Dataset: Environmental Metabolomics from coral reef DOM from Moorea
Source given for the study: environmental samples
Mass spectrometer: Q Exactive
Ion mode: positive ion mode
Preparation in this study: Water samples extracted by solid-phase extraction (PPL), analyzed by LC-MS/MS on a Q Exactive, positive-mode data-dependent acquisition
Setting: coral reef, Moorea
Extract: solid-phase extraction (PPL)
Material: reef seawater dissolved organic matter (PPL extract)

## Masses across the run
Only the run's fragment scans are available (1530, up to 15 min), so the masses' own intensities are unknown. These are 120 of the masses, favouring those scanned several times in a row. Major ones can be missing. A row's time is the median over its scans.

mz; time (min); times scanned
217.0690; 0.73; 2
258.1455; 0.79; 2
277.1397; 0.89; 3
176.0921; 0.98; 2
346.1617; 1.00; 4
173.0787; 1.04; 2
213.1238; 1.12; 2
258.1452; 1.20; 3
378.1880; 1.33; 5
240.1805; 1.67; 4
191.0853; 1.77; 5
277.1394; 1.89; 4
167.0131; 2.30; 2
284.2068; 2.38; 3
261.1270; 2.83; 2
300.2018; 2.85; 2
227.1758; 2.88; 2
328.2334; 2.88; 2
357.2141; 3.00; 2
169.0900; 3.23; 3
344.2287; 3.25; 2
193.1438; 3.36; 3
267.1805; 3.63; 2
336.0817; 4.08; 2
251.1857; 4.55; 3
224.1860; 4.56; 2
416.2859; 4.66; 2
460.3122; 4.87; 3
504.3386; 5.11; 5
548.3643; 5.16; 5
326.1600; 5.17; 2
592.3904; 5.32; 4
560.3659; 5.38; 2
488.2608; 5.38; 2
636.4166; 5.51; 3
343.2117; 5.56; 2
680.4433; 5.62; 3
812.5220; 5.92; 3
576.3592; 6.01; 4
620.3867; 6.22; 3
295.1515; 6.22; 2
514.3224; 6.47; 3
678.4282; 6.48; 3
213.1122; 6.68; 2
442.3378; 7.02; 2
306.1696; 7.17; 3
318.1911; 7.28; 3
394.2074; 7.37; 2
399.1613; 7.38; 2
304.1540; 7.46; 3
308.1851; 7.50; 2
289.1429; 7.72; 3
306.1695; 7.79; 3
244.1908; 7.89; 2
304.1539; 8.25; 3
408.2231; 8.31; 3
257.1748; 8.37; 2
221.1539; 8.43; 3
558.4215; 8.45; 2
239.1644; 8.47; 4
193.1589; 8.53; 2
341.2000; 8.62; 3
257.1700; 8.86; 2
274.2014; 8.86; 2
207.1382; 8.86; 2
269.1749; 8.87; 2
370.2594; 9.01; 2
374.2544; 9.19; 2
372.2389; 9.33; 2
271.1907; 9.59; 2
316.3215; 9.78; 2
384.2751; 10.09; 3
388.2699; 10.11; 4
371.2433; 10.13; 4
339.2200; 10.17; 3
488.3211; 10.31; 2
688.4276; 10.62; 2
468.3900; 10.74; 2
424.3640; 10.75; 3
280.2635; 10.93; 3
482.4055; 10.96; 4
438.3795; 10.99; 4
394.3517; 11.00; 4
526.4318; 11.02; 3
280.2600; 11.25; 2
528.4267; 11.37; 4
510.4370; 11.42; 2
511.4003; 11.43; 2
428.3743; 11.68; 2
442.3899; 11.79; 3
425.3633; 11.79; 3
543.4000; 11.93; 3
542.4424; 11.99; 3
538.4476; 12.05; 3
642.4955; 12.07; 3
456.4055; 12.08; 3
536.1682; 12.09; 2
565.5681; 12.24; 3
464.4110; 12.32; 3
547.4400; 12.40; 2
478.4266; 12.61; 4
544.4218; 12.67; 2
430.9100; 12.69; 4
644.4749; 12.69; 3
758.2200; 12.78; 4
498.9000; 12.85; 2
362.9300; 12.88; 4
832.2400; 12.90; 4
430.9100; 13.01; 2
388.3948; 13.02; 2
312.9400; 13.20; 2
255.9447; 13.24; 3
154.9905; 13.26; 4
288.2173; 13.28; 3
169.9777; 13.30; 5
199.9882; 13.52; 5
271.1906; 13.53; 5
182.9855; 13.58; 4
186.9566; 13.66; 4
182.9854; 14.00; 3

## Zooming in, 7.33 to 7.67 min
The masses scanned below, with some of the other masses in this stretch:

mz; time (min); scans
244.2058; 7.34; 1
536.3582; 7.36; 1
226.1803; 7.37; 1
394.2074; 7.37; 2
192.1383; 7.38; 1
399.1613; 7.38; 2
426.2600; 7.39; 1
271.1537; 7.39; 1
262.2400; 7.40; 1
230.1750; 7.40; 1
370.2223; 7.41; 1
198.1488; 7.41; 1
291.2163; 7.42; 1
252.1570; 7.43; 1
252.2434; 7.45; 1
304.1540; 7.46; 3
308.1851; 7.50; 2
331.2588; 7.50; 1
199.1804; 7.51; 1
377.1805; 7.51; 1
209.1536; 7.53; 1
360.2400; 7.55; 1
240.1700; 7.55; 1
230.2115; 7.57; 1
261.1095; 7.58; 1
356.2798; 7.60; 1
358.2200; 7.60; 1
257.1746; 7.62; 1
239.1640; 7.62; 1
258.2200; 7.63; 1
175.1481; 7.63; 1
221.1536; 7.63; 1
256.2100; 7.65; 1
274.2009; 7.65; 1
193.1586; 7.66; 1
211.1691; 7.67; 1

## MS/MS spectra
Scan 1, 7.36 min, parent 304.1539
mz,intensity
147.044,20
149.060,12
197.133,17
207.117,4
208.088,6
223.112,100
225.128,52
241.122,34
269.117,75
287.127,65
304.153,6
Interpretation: Ion C17H22NO4+, likely [M+NH4]+ of C17H18O4; structure open. Confidence 0.95.
Assigned peaks:
- 304.153: precursor
- 287.127: C17H19O4+ loss of NH3
- 269.117: C17H17O3+ loss of H2O + NH3
- 241.122: C16H17O2+ loss of CH5NO2
- 225.128: C16H17O+ loss of CH5NO3
- 223.112: C16H15O+
- 207.117: C16H15+
- 197.133: C15H17+ loss of C2H5NO4
- 149.060: C9H9O2+ loss of C8H13NO2
- 147.044: C9H7O2+ loss of C8H15NO2

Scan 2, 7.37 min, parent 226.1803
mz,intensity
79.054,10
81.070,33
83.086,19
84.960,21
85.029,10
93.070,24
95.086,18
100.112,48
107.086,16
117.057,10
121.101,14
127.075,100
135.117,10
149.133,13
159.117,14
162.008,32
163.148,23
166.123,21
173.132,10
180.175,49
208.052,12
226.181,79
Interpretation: The ion is C13H24NO2+. Confidence 0.97.
Assigned peaks:
- 226.181: precursor
- 180.175: C12H22N+ loss of CH2O2
- 173.132: C13H17+ loss of 2 H2O + NH3
- 166.123: C10H16NO+ loss of C3H8O
- 163.148: C12H19+ loss of CH5NO2
- 159.117: C12H15+
- 149.133: C11H17+ loss of C2H7NO2
- 135.117: C10H15+ loss of C3H9NO2
- 127.075: C7H11O2+ loss of C6H13N
- 121.101: C9H13+ loss of C4H11NO2
- 107.086: C8H11+ loss of C5H13NO2
- 100.112: C6H14N+ loss of C7H10O2
- 95.086: C7H11+ loss of C6H13NO2
- 93.070: C7H9+ loss of C6H15NO2
- 85.029: C4H5O2+ loss of C9H19N
- 83.086: C6H11+ loss of C7H13NO2
- 81.070: C6H9+ loss of C7H15NO2
- 79.054: C6H7+ loss of C7H17NO2

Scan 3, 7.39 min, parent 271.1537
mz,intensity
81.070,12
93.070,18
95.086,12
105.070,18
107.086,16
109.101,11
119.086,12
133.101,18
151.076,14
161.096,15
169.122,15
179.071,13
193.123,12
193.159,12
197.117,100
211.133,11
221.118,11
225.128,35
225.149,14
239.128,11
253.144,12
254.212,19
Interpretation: Ion C14H23O5+, likely [M+H]+ of C14H22O5; structure open. Confidence 0.87.
Assigned peaks:
- 253.144: C14H21O4+ loss of H2O
- 239.128: C13H19O4+ loss of CH4O
- 225.149: C13H21O3+ loss of CH2O2
- 221.118: C13H17O3+
- 211.133: C12H19O3+ loss of C2H4O2
- 197.117: C11H17O3+ loss of C3H6O2
- 193.159: C13H21O+ loss of CH2O4
- 193.123: C12H17O2+ loss of C2H6O3
- 169.122: C10H17O2+ loss of C4H6O3
- 161.096: C11H13O+
- 151.076: C9H11O2+ loss of C5H12O3
- 133.101: C10H13+ loss of C4H10O5
- 119.086: C9H11+ loss of C5H12O5
- 109.101: C8H13+ loss of C6H10O5
- 107.086: C8H11+ loss of C6H12O5
- 105.070: C8H9+ loss of C6H14O5
- 95.086: C7H11+ loss of C7H12O5
- 93.070: C7H9+ loss of C7H14O5
- 81.070: C6H9+ loss of C8H14O5

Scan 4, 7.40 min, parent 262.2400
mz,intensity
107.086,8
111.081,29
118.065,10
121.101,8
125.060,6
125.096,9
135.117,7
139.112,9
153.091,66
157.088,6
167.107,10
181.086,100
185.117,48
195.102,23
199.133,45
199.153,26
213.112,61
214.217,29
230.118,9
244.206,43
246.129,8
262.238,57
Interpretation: No confident match or formula.

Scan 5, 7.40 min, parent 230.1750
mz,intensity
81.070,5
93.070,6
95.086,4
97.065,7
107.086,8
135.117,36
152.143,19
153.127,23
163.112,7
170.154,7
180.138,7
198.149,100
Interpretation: Ion C12H24NO3+, likely [M+H]+ of C12H23NO3; structure open. Confidence 1.00. Class: Fatty Acyls.
Assigned peaks:
- 198.149: C11H20NO2+ loss of CH4O
- 180.138: C11H18NO+
- 170.154: C10H20NO+ loss of C2H4O2
- 163.112: C11H15O+
- 153.127: C10H17O+ loss of C2H7NO2
- 152.143: C10H18N+ loss of C2H6O3
- 135.117: C10H15+
- 107.086: C8H11+
- 97.065: C6H9O+ loss of C6H15NO2
- 95.086: C7H11+ loss of C5H13NO3
- 93.070: C7H9+
- 81.070: C6H9+ loss of C6H15NO3

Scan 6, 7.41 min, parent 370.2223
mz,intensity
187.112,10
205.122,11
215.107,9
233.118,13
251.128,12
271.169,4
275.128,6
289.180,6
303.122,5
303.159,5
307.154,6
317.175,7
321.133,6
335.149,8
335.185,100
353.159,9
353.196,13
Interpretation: Ion C19H32NO6+, likely [M+NH4]+ of C19H28O6; structure open. Confidence 0.98.
Assigned peaks:
- 353.196: C19H29O6+ loss of NH3
- 335.185: C19H27O5+ loss of H2O + NH3
- 317.175: C19H25O4+ loss of 2 H2O + NH3
- 307.154: C17H23O5+
- 303.159: C18H23O4+
- 289.180: C18H25O3+
- 275.128: C16H19O4+
- 271.169: C18H23O2+
- 251.128: C14H19O4+ loss of C5H13NO2
- 205.122: C13H17O2+ loss of C6H15NO4
- 187.112: C13H15O+

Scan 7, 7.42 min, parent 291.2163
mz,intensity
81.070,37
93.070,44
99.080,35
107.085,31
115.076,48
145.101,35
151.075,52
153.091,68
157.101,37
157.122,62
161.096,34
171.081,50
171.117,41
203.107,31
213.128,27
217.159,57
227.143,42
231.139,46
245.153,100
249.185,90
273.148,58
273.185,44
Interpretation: Tentative composition C15H31O5+. A better scan would help confirm this.

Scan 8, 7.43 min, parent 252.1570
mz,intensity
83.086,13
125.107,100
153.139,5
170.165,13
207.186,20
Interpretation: Elutes with scan 5, and together they fit one molecule, C12H23NO3, as [M+H]+ there and [M+Na]+ here. That would make the ion C12H23NNaO3+.

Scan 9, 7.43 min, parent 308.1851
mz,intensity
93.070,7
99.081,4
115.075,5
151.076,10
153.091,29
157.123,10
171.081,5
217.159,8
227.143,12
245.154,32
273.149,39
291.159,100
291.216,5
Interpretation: Ion C17H26NO4+, likely [M+NH4]+ of C17H22O4; structure open. Confidence 0.98.
Assigned peaks:
- 291.159: C17H23O4+ loss of NH3
- 273.149: C17H21O3+ loss of H2O + NH3
- 245.154: C16H21O2+ loss of CH5NO2
- 227.143: C16H19O+
- 217.159: C15H21O+ loss of C2H5NO3
- 157.123: C9H17O2+ loss of C8H9NO2
- 153.091: C9H13O2+ loss of C8H13NO2
- 151.076: C9H11O2+ loss of C8H15NO2
- 115.075: C6H11O2+ loss of C11H15NO2
- 99.081: C6H11O+
- 93.070: C7H9+

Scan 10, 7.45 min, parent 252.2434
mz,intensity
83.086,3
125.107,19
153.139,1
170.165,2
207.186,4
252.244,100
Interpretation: [M+H]+ of C15H29N3; best candidate, uncertain: 2,3-dicyclohexyl-1,1-dimethylguanidine, CN(C)C(=NC1CCCCC1)NC1CCCCC1. Confidence 0.51. Class: Organonitrogen compounds.
Assigned peaks:
- 252.244: precursor
- 207.186: C13H23N2+ loss of C2H7N
- 170.165: C9H20N3+ loss of C6H10
- 153.139: C9H17N2+ loss of C6H13N
- 125.107: C7H13N2+ loss of C8H17N
- 83.086: C6H11+ loss of C9H19N3
Structure candidates for C15H29N3 [M+H]+, most likely first:
- 2,3-dicyclohexyl-1,1-dimethylguanidine, CN(C)C(=NC1CCCCC1)NC1CCCCC1: 51%
- not listed: 49%

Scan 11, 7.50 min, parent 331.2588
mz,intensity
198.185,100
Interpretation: Ion C17H35N2O4+, likely [M+H]+ of C17H34N2O4; structure open. Confidence 0.71.
Assigned peaks:
- 198.185: C12H24NO+ loss of C5H11NO3
Structure candidates for C17H34N2O4 [M+H]+, most likely first:
- CCCCCCCCCC(=O)NCCN(CCO)CCC(=O)O: 27%
- not listed: 73%

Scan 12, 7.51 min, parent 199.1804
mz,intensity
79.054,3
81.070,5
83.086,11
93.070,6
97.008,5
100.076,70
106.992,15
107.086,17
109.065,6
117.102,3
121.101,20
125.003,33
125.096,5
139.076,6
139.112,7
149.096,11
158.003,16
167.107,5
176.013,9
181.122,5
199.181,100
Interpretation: Ion C11H23N2O+, likely [M+H]+ of C11H22N2O; structure open. A better scan would help confirm this. Confidence 0.92.
Assigned peaks:
- 199.181: precursor
- 139.112: C9H15O+ loss of C2H8N2
- 125.096: C8H13O+ loss of C3H10N2
- 121.101: C9H13+
- 117.102: C5H13N2O+ loss of C6H10
- 109.065: C7H9O+
- 107.086: C8H11+
- 100.076: C5H10NO+ loss of C6H13N
- 93.070: C7H9+
- 83.086: C6H11+ loss of C5H12N2O
- 81.070: C6H9+ loss of C5H14N2O
- 79.054: C6H7+

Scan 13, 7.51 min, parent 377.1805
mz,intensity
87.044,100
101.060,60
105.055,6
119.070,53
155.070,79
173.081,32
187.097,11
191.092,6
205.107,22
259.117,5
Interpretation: Ion C17H29O9+, likely [M+H]+ of C17H28O9; structure open. Confidence 0.99. Class: Carboxylic acids and derivatives.
Assigned peaks:
- 259.117: C12H19O6+ loss of C5H10O3
- 205.107: C9H17O5+ loss of C8H12O4
- 191.092: C8H15O5+ loss of C9H14O4
- 187.097: C9H15O4+ loss of C8H14O5
- 173.081: C8H13O4+
- 155.070: C8H11O3+
- 119.070: C5H11O3+
- 105.055: C4H9O3+
- 101.060: C5H9O2+
- 87.044: C4H7O2+

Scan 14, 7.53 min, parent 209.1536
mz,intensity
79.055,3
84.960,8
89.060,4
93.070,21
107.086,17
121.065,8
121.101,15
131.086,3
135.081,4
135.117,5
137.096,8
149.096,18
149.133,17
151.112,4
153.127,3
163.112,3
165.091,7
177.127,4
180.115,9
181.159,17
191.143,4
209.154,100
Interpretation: The ion is C13H21O2+. Confidence 1.00.
Assigned peaks:
- 209.154: precursor
- 191.143: C13H19O+ loss of H2O
- 181.159: C12H21O+ loss of CO
- 180.115: C11H16O2+•
- 177.127: C12H17O+ loss of CH4O
- 165.091: C10H13O2+ loss of C3H8
- 163.112: C11H15O+ loss of C2H6O
- 153.127: C10H17O+ loss of C3H4O
- 151.112: C10H15O+ loss of C3H6O
- 149.133: C11H17+ loss of C2H4O2
- 149.096: C10H13O+ loss of C3H8O
- 137.096: C9H13O+ loss of C4H8O
- 135.117: C10H15+ loss of C3H6O2
- 135.081: C9H11O+ loss of C4H10O
- 131.086: C10H11+
- 121.101: C9H13+ loss of C4H8O2
- 121.065: C8H9O+ loss of C5H12O
- 107.086: C8H11+ loss of C5H10O2
- 93.070: C7H9+ loss of C6H12O2
- 79.055: C6H7+ loss of C7H14O2

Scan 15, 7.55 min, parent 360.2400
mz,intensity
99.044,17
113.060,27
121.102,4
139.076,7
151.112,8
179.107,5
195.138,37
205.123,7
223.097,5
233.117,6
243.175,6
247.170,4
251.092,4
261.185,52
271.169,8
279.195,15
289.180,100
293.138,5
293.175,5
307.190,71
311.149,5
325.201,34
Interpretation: Ion C18H34NO6+, likely [M+NH4]+ of C18H30O6; structure open. Confidence 0.98.
Assigned peaks:
- 325.201: C18H29O5+ loss of H2O + NH3
- 307.190: C18H27O4+ loss of 2 H2O + NH3
- 293.175: C17H25O4+
- 289.180: C18H25O3+
- 279.195: C17H27O3+
- 271.169: C18H23O2+
- 261.185: C17H25O2+
- 247.170: C16H23O2+
- 243.175: C17H23O+
- 195.138: C12H19O2+ loss of C6H15NO4
- 179.107: C11H15O2+
- 151.112: C10H15O+
- 139.076: C8H11O2+
- 121.102: C9H13+
- 113.060: C6H9O2+
- 99.044: C5H7O2+

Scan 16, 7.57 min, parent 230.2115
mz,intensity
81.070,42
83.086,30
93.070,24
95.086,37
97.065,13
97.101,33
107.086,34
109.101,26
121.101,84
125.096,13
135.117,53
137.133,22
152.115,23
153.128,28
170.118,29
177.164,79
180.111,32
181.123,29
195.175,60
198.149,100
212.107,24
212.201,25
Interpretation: The ion is C13H28NO2+. Confidence 1.00.
Assigned peaks:
- 212.201: C13H26NO+ loss of H2O
- 195.175: C13H23O+ loss of H2O + NH3
- 177.164: C13H21+ loss of 2 H2O + NH3
- 153.128: C10H17O+
- 137.133: C10H17+
- 135.117: C10H15+
- 125.096: C8H13O+
- 121.101: C9H13+
- 109.101: C8H13+
- 107.086: C8H11+
- 97.101: C7H13+ loss of C6H15NO2
- 97.065: C6H9O+
- 95.086: C7H11+
- 93.070: C7H9+
- 83.086: C6H11+ loss of C7H17NO2
- 81.070: C6H9+

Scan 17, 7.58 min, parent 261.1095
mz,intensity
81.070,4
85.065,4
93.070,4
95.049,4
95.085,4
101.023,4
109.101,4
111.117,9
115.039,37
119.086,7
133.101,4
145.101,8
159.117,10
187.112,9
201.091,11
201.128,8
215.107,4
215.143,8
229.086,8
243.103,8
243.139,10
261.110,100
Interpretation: Ion C13H18NaO4+, likely [M+Na]+ of C13H18O4; structure open. Confidence 0.87.
Assigned peaks:
- 261.110: precursor
- 201.091: C13H13O2+
- 187.112: C13H15O+
- 159.117: C12H15+ loss of CH3NaO4
- 145.101: C11H13+ loss of C2H5NaO4
- 133.101: C10H13+ loss of C3H5NaO4
- 119.086: C9H11+ loss of C4H7NaO4
- 115.039: C5H7O3+ loss of C8H11NaO
- 111.117: C8H15+ loss of C5H3NaO4
- 109.101: C8H13+ loss of C5H5NaO4
- 101.023: C4H5O3+ loss of C9H13NaO
- 95.085: C7H11+ loss of C6H7NaO4
- 95.049: C6H7O+ loss of C7H11NaO3
- 93.070: C7H9+ loss of C6H9NaO4
- 85.065: C5H9O+ loss of C8H9NaO3
- 81.070: C6H9+ loss of C7H9NaO4

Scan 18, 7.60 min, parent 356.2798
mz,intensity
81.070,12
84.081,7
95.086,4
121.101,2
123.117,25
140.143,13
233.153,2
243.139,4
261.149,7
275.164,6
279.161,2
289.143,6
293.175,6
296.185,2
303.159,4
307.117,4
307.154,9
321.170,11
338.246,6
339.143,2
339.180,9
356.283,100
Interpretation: Tentative formulas, best first: C20H38NO4+, score 0.15. Small ions: 140.143 C9H18N+, 123.117 C9H15+, 121.101 C9H13+, 95.086 C7H11+, 84.081 C5H10N+, 81.070 C6H9+.

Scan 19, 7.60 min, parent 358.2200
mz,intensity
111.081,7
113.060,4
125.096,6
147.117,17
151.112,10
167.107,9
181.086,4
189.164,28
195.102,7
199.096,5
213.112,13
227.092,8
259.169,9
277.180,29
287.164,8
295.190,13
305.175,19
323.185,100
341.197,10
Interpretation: Small ions: 151.112 C10H15O+, 147.117 C11H15+, 125.096 C8H13O+, 111.081 C7H11O+.

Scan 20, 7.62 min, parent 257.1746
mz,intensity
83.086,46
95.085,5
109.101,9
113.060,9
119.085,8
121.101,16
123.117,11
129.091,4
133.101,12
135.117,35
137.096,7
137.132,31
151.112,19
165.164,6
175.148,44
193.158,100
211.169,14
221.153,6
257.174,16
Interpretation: The ion is C14H25O4+. Confidence 1.00.
Assigned peaks:
- 257.174: precursor
- 221.153: C14H21O2+ loss of 2 H2O
- 211.169: C13H23O2+ loss of CH2O2
- 193.158: C13H21O+ loss of CH2O2 + H2O
- 175.148: C13H19+
- 165.164: C12H21+ loss of C2H4O4
- 151.112: C10H15O+ loss of C4H10O3
- 137.132: C10H17+ loss of C4H8O4
- 137.096: C9H13O+ loss of C5H12O3
- 135.117: C10H15+ loss of C4H10O4
- 133.101: C10H13+
- 129.091: C7H13O2+ loss of C7H12O2
- 123.117: C9H15+ loss of C5H10O4
- 121.101: C9H13+ loss of C5H12O4
- 119.085: C9H11+
- 113.060: C6H9O2+ loss of C8H16O2
- 109.101: C8H13+ loss of C6H12O4
- 95.085: C7H11+ loss of C7H14O4
- 83.086: C6H11+ loss of C8H14O4

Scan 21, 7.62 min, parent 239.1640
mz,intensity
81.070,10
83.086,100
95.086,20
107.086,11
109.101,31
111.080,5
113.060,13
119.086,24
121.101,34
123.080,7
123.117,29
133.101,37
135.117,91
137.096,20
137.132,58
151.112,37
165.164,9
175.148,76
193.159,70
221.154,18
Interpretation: Ion C14H23O3+, likely [M+H]+ of C14H22O3; structure open. Confidence 0.73.
Assigned peaks:
- 221.154: C14H21O2+ loss of H2O
- 193.159: C13H21O+ loss of CH2O2
- 175.148: C13H19+ loss of CH2O2 + H2O
- 165.164: C12H21+ loss of C2H2O3
- 151.112: C10H15O+ loss of C4H8O2
- 137.132: C10H17+ loss of C4H6O3
- 137.096: C9H13O+ loss of C5H10O2
- 135.117: C10H15+ loss of C4H8O3
- 133.101: C10H13+ loss of C4H10O3
- 123.117: C9H15+ loss of C5H8O3
- 123.080: C8H11O+ loss of C6H12O2
- 121.101: C9H13+ loss of C5H10O3
- 119.086: C9H11+ loss of C5H12O3
- 113.060: C6H9O2+ loss of C8H14O
- 111.080: C7H11O+ loss of C7H12O2
- 109.101: C8H13+ loss of C6H10O3
- 107.086: C8H11+ loss of C6H12O3
- 95.086: C7H11+ loss of C7H12O3
- 83.086: C6H11+ loss of C8H12O3
- 81.070: C6H9+ loss of C8H14O3

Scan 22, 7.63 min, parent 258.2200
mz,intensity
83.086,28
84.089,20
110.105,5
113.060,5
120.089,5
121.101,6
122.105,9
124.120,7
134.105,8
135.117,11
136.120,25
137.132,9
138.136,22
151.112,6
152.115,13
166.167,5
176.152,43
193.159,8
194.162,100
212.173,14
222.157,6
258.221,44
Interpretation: Small ions: 137.132 C10H17+, 135.117 C10H15+, 121.101 C9H13+, 83.086 C6H11+.

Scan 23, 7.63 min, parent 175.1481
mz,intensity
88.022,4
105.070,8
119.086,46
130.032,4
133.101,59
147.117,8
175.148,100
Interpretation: The ion is C13H19+. Confidence 1.00.
Assigned peaks:
- 175.148: precursor
- 147.117: C11H15+ loss of C2H4
- 133.101: C10H13+ loss of C3H6
- 119.086: C9H11+ loss of C4H8
- 105.070: C8H9+ loss of C5H10
Structure candidates for C13H20O [M+H-H2O]+, most likely first:
- 2,5,5-trimethyl-1,3,6,7-tetrahydronaphthalen-2-ol, CC1(O)CC=C2C(=CCCC2(C)C)C1: 12%
- CC1=CC2=CC(O)CC(C)(C)C2CC1 (in silico): 3%
- not listed: 85%

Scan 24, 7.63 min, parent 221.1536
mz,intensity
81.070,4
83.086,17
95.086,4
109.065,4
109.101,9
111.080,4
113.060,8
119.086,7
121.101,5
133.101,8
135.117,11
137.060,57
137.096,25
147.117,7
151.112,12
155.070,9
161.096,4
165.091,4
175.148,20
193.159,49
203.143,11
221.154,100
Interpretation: Elutes with scan 21, and the two masses fit one molecule, C14H22O3, as [M+H]+ there and [M+H-H2O]+ here. So this ion is probably C14H21O2+.
Assigned peaks:
- 221.154: precursor
- 203.143: C14H19O+ loss of H2O
- 193.159: C13H21O+ loss of CO
- 175.148: C13H19+ loss of CH2O2
- 165.091: C10H13O2+ loss of C4H8
- 161.096: C11H13O+ loss of C3H8O
- 151.112: C10H15O+ loss of C4H6O
- 147.117: C11H15+ loss of C3H6O2
- 137.096: C9H13O+ loss of C5H8O
- 137.060: C8H9O2+ loss of C6H12
- 135.117: C10H15+ loss of C4H6O2
- 133.101: C10H13+ loss of C4H8O2
- 121.101: C9H13+ loss of C5H8O2
- 119.086: C9H11+ loss of C5H10O2
- 113.060: C6H9O2+ loss of C8H12
- 111.080: C7H11O+ loss of C7H10O
- 109.101: C8H13+ loss of C6H8O2
- 109.065: C7H9O+ loss of C7H12O
- 95.086: C7H11+ loss of C7H10O2
- 83.086: C6H11+ loss of C8H10O2
- 81.070: C6H9+ loss of C8H12O2

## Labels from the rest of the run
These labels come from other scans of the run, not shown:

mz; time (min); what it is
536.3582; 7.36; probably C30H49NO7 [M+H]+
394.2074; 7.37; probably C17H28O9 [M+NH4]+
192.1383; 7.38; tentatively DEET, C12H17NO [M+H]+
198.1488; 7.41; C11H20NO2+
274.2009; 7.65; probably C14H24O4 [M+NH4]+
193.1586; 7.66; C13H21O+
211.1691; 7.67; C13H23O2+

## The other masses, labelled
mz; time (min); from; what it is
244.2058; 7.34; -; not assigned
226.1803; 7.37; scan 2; C13H24NO2+
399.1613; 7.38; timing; probably [M+Na]+ of the molecule that gives 394.2074 (C17H28O9)
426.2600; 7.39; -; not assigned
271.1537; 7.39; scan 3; probably C14H22O5 [M+H]+
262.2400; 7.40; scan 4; not assigned
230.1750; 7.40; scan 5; probably C12H23NO3 [M+H]+
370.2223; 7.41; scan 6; probably C19H28O6 [M+NH4]+
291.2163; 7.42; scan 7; tentatively C15H31O5+
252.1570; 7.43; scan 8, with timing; probably [M+Na]+ of the molecule that gives 230.1750 (C12H23NO3)
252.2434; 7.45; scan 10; tentatively 2,3-dicyclohexyl-1,1-dimethylguanidine, C15H29N3 [M+H]+, usually a lab contaminant
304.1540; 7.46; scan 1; probably C17H18O4 [M+NH4]+
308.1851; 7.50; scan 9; probably C17H22O4 [M+NH4]+
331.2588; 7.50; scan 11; probably C17H34N2O4 [M+H]+
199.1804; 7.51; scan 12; probably C11H22N2O [M+H]+
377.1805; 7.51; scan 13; probably C17H28O9 [M+H]+
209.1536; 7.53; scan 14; C13H21O2+
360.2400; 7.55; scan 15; probably C18H30O6 [M+NH4]+
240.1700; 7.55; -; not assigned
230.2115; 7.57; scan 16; C13H28NO2+
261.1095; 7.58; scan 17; probably C13H18O4 [M+Na]+
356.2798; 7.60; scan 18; not assigned
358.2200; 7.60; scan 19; not assigned
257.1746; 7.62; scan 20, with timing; probably [M+H]+ of the molecule that gives 274.2009 (C14H24O4)
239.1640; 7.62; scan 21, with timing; probably [M+H-H2O]+ of the molecule that gives 274.2009 (C14H24O4)
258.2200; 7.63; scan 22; not assigned
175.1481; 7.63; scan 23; C13H19+
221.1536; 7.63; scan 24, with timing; probably [M+H-2H2O]+ of the molecule that gives 274.2009 (C14H24O4)
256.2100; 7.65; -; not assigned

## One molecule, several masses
- At 7.37 min, 2 masses probably come from one molecule, C17H28O9: 394.2074 [M+NH4]+ and 399.1613 [M+Na]+.
- At 7.40 min, 2 masses probably come from one molecule, C12H23NO3: 230.1750 [M+H]+ and 252.1570 [M+Na]+.
- At 7.65 min, 4 masses probably come from one molecule, C14H24O4: 274.2009 [M+NH4]+, 257.1746 [M+H]+, 239.1640 [M+H-H2O]+ and 221.1536 [M+H-2H2O]+.